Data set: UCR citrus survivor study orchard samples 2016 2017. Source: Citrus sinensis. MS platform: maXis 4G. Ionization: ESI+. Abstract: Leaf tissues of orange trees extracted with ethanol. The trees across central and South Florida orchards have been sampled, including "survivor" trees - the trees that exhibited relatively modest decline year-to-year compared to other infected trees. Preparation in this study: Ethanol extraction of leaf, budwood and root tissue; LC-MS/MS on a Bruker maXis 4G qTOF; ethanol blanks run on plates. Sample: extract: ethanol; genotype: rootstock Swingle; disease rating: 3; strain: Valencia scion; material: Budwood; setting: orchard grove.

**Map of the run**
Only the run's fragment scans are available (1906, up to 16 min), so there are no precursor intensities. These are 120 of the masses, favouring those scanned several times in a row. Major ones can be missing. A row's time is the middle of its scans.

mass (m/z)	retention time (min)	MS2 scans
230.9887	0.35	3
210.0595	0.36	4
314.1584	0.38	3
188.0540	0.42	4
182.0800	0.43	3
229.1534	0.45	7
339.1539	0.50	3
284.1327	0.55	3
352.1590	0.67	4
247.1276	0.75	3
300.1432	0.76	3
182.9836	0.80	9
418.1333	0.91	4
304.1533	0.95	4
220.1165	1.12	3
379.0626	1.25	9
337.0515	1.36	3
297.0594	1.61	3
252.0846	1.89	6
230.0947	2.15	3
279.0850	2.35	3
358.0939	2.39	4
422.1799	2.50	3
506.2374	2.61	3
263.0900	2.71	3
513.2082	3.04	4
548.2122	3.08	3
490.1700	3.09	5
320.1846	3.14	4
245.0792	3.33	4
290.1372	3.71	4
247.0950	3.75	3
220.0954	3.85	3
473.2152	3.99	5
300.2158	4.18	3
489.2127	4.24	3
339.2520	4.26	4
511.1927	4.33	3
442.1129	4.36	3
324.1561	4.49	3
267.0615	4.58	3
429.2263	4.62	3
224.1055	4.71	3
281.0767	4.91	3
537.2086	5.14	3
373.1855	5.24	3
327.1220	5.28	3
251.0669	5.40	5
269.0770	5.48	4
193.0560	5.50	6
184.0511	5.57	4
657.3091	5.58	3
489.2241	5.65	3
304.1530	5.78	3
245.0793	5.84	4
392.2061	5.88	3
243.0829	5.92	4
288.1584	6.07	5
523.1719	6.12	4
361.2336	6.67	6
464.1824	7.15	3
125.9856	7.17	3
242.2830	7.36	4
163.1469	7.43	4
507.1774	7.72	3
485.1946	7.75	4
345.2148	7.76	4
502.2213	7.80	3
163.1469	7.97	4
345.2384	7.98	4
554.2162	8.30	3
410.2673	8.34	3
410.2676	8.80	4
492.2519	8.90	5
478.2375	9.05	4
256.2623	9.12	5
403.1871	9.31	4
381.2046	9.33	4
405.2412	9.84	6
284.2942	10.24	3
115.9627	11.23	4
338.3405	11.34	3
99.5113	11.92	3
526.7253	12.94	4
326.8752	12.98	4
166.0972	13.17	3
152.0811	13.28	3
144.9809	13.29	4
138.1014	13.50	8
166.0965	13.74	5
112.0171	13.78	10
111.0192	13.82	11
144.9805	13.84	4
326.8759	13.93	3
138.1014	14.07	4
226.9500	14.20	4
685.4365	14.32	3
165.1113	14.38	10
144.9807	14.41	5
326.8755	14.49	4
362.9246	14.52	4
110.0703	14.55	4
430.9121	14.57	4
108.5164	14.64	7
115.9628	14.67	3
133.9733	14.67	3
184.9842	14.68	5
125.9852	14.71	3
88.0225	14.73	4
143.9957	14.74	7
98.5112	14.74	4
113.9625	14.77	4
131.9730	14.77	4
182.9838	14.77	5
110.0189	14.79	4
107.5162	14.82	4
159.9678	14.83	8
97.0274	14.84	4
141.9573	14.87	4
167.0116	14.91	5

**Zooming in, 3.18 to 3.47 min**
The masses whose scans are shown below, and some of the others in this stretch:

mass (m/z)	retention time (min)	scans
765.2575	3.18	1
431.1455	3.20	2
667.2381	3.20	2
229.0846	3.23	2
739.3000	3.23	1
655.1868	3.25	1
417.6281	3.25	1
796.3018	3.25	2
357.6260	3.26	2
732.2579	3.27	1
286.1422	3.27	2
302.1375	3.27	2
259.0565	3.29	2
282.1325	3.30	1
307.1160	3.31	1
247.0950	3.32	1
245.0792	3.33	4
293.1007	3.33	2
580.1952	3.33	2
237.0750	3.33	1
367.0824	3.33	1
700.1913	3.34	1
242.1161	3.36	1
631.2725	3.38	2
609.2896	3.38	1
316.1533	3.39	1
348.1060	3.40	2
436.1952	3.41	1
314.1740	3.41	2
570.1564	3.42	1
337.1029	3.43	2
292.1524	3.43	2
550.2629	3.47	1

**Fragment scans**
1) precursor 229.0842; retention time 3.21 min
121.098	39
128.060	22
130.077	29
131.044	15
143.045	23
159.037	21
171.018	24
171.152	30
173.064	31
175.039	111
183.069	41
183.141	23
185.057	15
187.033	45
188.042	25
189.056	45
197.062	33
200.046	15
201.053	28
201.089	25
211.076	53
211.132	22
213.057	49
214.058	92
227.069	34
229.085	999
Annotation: Ion formula probably C14H13O3+.

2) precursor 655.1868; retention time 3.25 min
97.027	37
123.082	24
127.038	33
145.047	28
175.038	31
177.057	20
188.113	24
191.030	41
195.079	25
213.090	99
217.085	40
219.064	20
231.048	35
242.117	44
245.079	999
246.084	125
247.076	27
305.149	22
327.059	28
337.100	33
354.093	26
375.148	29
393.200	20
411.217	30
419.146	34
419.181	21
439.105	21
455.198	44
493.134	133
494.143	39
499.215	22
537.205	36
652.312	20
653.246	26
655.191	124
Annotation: Ion formula probably C29H35O17+. (p = 0.83).
Fragment ions: 245.079 C14H13O4+; 217.085 C13H13O3+; 213.090 C14H13O2+

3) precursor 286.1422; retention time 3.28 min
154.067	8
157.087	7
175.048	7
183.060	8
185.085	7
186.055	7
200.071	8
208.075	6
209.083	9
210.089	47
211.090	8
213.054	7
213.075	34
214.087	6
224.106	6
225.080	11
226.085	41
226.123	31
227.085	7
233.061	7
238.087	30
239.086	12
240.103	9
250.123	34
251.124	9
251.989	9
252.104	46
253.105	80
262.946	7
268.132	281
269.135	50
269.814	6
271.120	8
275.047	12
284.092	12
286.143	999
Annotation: C17H20NO3+; most likely C17H19NO3 as [M+H]+. No structure assigned. A better scan would help confirm this. (p = 0.73).
Fragment ions: 286.143 C17H20NO3+ precursor; 268.132 C17H18NO2+ (loss of H2O); 250.123 C17H16NO+ (loss of 2 H2O); 226.085 C14H12NO2+ (loss of C3H8O); 210.089 C14H12NO+ (loss of C3H8O2)

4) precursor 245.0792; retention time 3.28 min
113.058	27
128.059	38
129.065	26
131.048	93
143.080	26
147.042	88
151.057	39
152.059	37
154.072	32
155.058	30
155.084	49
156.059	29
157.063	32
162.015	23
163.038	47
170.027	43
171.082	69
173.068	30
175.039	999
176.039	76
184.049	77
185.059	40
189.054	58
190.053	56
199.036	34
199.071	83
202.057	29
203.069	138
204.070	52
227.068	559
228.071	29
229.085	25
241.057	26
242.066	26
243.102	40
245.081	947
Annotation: C14H13O4+; most likely C14H12O4 as [M+H]+. No structure assigned. (p = 0.88). Likely class: Coumarins and derivatives.
Fragment ions: 245.081 C14H13O4+ precursor; 227.068 C14H11O3+ (loss of H2O); 203.069 C12H11O3+ (loss of C2H2O); 189.054 C11H9O3+ (loss of C3H4O); 185.059 C12H9O2+ (loss of C2H4O2); 175.039 C10H7O3+ (loss of C4H6O); 163.038 C9H7O3+ (loss of C5H6O); 155.084 C12H11+ (loss of C2H2O4); 147.042 C9H7O2+ (loss of C5H6O2); 131.048 C9H7O+

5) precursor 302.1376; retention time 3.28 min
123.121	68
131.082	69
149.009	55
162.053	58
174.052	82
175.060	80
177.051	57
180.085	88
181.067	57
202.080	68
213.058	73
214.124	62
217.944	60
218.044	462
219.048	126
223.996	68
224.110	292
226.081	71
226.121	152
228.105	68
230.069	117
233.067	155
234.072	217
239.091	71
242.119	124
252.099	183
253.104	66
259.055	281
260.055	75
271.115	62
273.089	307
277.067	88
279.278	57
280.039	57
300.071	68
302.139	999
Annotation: Ion formula probably C17H20NO4+. A better scan would help confirm this.

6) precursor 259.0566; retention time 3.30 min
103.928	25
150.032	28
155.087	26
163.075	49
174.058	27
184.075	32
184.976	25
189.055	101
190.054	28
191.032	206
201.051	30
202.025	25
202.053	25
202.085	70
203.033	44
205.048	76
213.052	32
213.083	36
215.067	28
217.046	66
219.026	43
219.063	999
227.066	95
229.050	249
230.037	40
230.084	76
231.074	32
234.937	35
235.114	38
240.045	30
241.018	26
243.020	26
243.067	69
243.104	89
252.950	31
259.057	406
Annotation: C12H12NaO5+; most likely C12H12O5 as [M+Na]+. No structure assigned. Another ion of the same compound would help confirm this. (p = 0.75).
Fragment ions: 259.057 C12H12NaO5+ precursor; 217.046 C10H10NaO4+ (loss of C2H2O); 205.048 C11H9O4+ (loss of CH3NaO); 203.033 C11H7O4+; 191.032 C10H7O4+ (loss of C2H5NaO); 163.075 C10H11O2+ (loss of C2HNaO3)

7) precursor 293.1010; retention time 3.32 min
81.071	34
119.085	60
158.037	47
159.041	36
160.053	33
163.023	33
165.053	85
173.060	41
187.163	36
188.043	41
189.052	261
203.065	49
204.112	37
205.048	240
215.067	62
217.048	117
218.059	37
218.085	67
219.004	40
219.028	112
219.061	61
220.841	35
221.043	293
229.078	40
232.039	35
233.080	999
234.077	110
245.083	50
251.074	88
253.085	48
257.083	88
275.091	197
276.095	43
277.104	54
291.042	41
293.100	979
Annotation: C15H17O6+; most likely C15H16O6 as [M+H]+. No structure assigned. (p = 0.94). Likely class: Coumarins and derivatives.
Fragment ions: 293.100 C15H17O6+ precursor; 275.091 C15H15O5+ (loss of H2O); 233.080 C13H13O4+ (loss of C2H4O2); 221.043 C11H9O5+ (loss of C4H8O); 219.028 C11H7O5+ (loss of C4H10O); 217.048 C12H9O4+ (loss of C3H8O2); 215.067 C13H11O3+ (loss of C2H6O3); 205.048 C11H9O4+ (loss of C4H8O2); 189.052 C11H9O3+; 173.060 C11H9O2+; 165.053 C9H9O3+; 119.085 C9H11+
Possible structures for C15H16O6 [M+H]+ (probability): Grandmarin, COc1cc2c(c3oc(=O)ccc13)C(O)C(O)C(C)(C)O2, p=32%; not listed, p=68%

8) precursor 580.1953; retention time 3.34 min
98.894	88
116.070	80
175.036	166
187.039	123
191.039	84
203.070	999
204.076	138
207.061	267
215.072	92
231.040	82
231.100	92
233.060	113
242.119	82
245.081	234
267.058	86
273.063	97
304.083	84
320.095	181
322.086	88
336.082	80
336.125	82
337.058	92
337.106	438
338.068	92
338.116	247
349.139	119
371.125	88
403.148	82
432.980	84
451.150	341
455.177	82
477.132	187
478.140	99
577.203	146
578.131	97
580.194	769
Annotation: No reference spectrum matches. No formula scored well. Mass differences fit C5H7NO3 to 451.150. Low-mass fragments fit 116.070 C5H10NO2+.

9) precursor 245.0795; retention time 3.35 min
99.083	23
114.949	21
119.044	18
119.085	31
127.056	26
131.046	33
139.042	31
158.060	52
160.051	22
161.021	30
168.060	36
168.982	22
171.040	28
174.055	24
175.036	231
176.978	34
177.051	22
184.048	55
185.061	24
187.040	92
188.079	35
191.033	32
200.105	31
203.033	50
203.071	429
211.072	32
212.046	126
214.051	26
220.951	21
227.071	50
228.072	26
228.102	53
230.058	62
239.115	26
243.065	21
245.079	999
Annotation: Ion formula probably C14H13O4+. (p = 0.87). Likely class: Coumarins and derivatives.
Fragment ions: 245.079 C14H13O4+ precursor; 203.071 C12H11O3+ (loss of C2H2O); 203.033 C11H7O4+ (loss of C3H6); 191.033 C10H7O4+ (loss of C4H6); 175.036 C10H7O3+ (loss of C4H6O); 161.021 C9H5O3+ (loss of C5H8O)

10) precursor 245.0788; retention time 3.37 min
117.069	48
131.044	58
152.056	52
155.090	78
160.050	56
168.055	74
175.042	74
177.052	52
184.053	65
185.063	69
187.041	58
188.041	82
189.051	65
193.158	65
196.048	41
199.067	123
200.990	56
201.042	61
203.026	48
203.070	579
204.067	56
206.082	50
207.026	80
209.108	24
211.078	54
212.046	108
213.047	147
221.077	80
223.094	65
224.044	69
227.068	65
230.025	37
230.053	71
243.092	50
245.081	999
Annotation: The ion is C14H13O4+. A better scan would help confirm this.

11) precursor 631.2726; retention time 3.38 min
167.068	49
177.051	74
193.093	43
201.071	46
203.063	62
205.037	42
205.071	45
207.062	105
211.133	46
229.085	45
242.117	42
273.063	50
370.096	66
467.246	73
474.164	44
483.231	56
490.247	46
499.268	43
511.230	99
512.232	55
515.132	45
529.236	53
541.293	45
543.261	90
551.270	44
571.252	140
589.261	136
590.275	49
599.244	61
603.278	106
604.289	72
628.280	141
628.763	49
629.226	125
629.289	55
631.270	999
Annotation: Ion formula probably C31H44NaO12+. Another ion of the same compound would help confirm this. (p = 0.78).
Fragment ions: 631.270 C31H44NaO12+ precursor; 603.278 C30H44NaO11+ (loss of CO); 599.244 C30H40NaO11+ (loss of CH4O); 499.268 C29H39O7+; 229.085 C14H13O3+; 211.133 C12H19O3+; 207.062 C9H12NaO4+; 205.071 C8H13O6+; 201.071 C7H14NaO5+; 177.051 C8H10NaO3+; 167.068 C9H11O3+

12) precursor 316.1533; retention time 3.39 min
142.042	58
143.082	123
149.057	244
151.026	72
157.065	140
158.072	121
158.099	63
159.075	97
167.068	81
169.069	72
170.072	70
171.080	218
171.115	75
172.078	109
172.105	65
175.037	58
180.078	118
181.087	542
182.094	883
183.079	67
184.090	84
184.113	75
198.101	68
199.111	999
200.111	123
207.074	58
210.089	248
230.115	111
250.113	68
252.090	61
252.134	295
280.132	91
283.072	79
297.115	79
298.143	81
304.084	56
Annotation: C18H22NO4+; most likely C18H21NO4 as [M+H]+. No structure assigned. (p = 0.84).
Fragment ions: 298.143 C18H20NO3+ (loss of H2O); 280.132 C18H18NO2+ (loss of 2 H2O); 230.115 C14H16NO2+ (loss of C4H6O2); 210.089 C14H12NO+; 199.111 C14H15O+; 183.079 C13H11O+; 182.094 C13H12N+; 180.078 C13H10N+; 175.037 C10H7O3+; 171.115 C13H15+; 171.080 C12H11O+; 167.068 C9H11O3+; 157.065 C11H9O+
Possible structures for C18H21NO4 [M+H]+ (probability): CCc1cccc2c3c([nH]c12)C(CC)(CC(=O)OC)OCC3=O, p=19%; CCOC(=O)C1C(=O)NC2c3ccccc3OC3CCCCC312, p=5%; not listed, p=76%

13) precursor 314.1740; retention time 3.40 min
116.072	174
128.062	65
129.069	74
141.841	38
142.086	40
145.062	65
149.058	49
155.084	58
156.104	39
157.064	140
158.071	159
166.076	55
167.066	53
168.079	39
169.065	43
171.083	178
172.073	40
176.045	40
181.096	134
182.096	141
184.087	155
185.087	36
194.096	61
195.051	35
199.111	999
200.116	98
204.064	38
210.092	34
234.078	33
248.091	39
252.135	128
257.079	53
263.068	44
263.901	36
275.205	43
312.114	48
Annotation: Ion formula probably C19H24NO3+. (p = 0.82).
Fragment ions: 252.135 C17H18NO+ (loss of C2H6O2); 199.111 C14H15O+; 194.096 C14H12N+; 182.096 C13H12N+; 172.073 C11H10NO+; 169.065 C12H9O+; 157.064 C11H9O+; 155.084 C12H11+; 149.058 C9H9O2+; 142.086 C7H12NO2+; 129.069 C10H9+

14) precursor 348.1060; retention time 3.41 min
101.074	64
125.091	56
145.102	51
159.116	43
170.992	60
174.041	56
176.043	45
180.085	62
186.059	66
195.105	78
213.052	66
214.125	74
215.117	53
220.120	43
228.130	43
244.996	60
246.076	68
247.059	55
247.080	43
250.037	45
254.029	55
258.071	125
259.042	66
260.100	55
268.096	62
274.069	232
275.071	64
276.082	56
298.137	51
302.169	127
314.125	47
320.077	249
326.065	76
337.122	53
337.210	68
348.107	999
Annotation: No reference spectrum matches. No formula scored well. Low-mass fragments fit 159.116 C12H15+.

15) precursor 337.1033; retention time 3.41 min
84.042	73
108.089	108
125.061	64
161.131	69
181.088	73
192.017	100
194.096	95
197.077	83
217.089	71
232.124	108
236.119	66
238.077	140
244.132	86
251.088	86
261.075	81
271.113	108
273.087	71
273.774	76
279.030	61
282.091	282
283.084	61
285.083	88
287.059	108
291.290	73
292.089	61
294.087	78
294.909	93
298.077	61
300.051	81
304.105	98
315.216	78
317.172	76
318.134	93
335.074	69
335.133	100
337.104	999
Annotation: Ion formula probably C18H18NaO5+. Another ion of the same compound would help confirm this.

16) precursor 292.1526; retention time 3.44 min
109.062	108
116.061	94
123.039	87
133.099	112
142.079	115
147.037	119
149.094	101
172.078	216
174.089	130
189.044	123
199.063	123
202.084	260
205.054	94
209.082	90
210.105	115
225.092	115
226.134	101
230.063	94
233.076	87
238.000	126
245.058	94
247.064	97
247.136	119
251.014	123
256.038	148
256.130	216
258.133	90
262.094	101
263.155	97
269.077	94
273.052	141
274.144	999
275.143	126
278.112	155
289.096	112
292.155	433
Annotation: The ion is C16H22NO4+. A better scan would help confirm this.

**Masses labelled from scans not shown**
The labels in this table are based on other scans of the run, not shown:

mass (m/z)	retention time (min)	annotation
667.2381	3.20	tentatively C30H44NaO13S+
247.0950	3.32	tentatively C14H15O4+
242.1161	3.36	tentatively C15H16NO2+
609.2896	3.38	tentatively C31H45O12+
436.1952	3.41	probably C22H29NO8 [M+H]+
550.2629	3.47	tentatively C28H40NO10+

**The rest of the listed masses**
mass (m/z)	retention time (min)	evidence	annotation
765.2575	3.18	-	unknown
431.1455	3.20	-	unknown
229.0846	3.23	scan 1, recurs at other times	tentatively C14H13O3+ (perhaps background, or a peak's tail)
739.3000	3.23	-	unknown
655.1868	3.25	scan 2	tentatively C29H35O17+
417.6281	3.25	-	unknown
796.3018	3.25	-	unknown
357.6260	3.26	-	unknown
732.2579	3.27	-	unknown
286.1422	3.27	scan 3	probably C17H19NO3 [M+H]+
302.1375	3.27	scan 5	tentatively C17H20NO4+
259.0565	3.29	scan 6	probably C12H12O5 [M+Na]+
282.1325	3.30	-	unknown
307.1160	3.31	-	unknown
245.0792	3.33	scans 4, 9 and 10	probably C14H12O4 [M+H]+
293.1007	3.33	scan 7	probably C15H16O6 [M+H]+
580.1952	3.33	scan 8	unknown
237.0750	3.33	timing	probably [M+H]+ of the molecule that gives 259.0565 (C12H12O5)
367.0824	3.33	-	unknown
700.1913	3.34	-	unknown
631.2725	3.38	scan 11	tentatively C31H44NaO12+
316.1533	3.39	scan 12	probably C18H21NO4 [M+H]+
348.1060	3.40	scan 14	unknown
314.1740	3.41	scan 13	tentatively C19H24NO3+
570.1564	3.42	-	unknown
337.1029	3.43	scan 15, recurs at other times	tentatively C18H18NaO5+ (perhaps background, or a peak's tail)
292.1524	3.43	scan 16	probably C16H22NO4+

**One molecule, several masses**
- At 3.29 min, 2 masses probably come from one molecule, C12H12O5: 259.0565 [M+Na]+ and 237.0750 [M+H]+.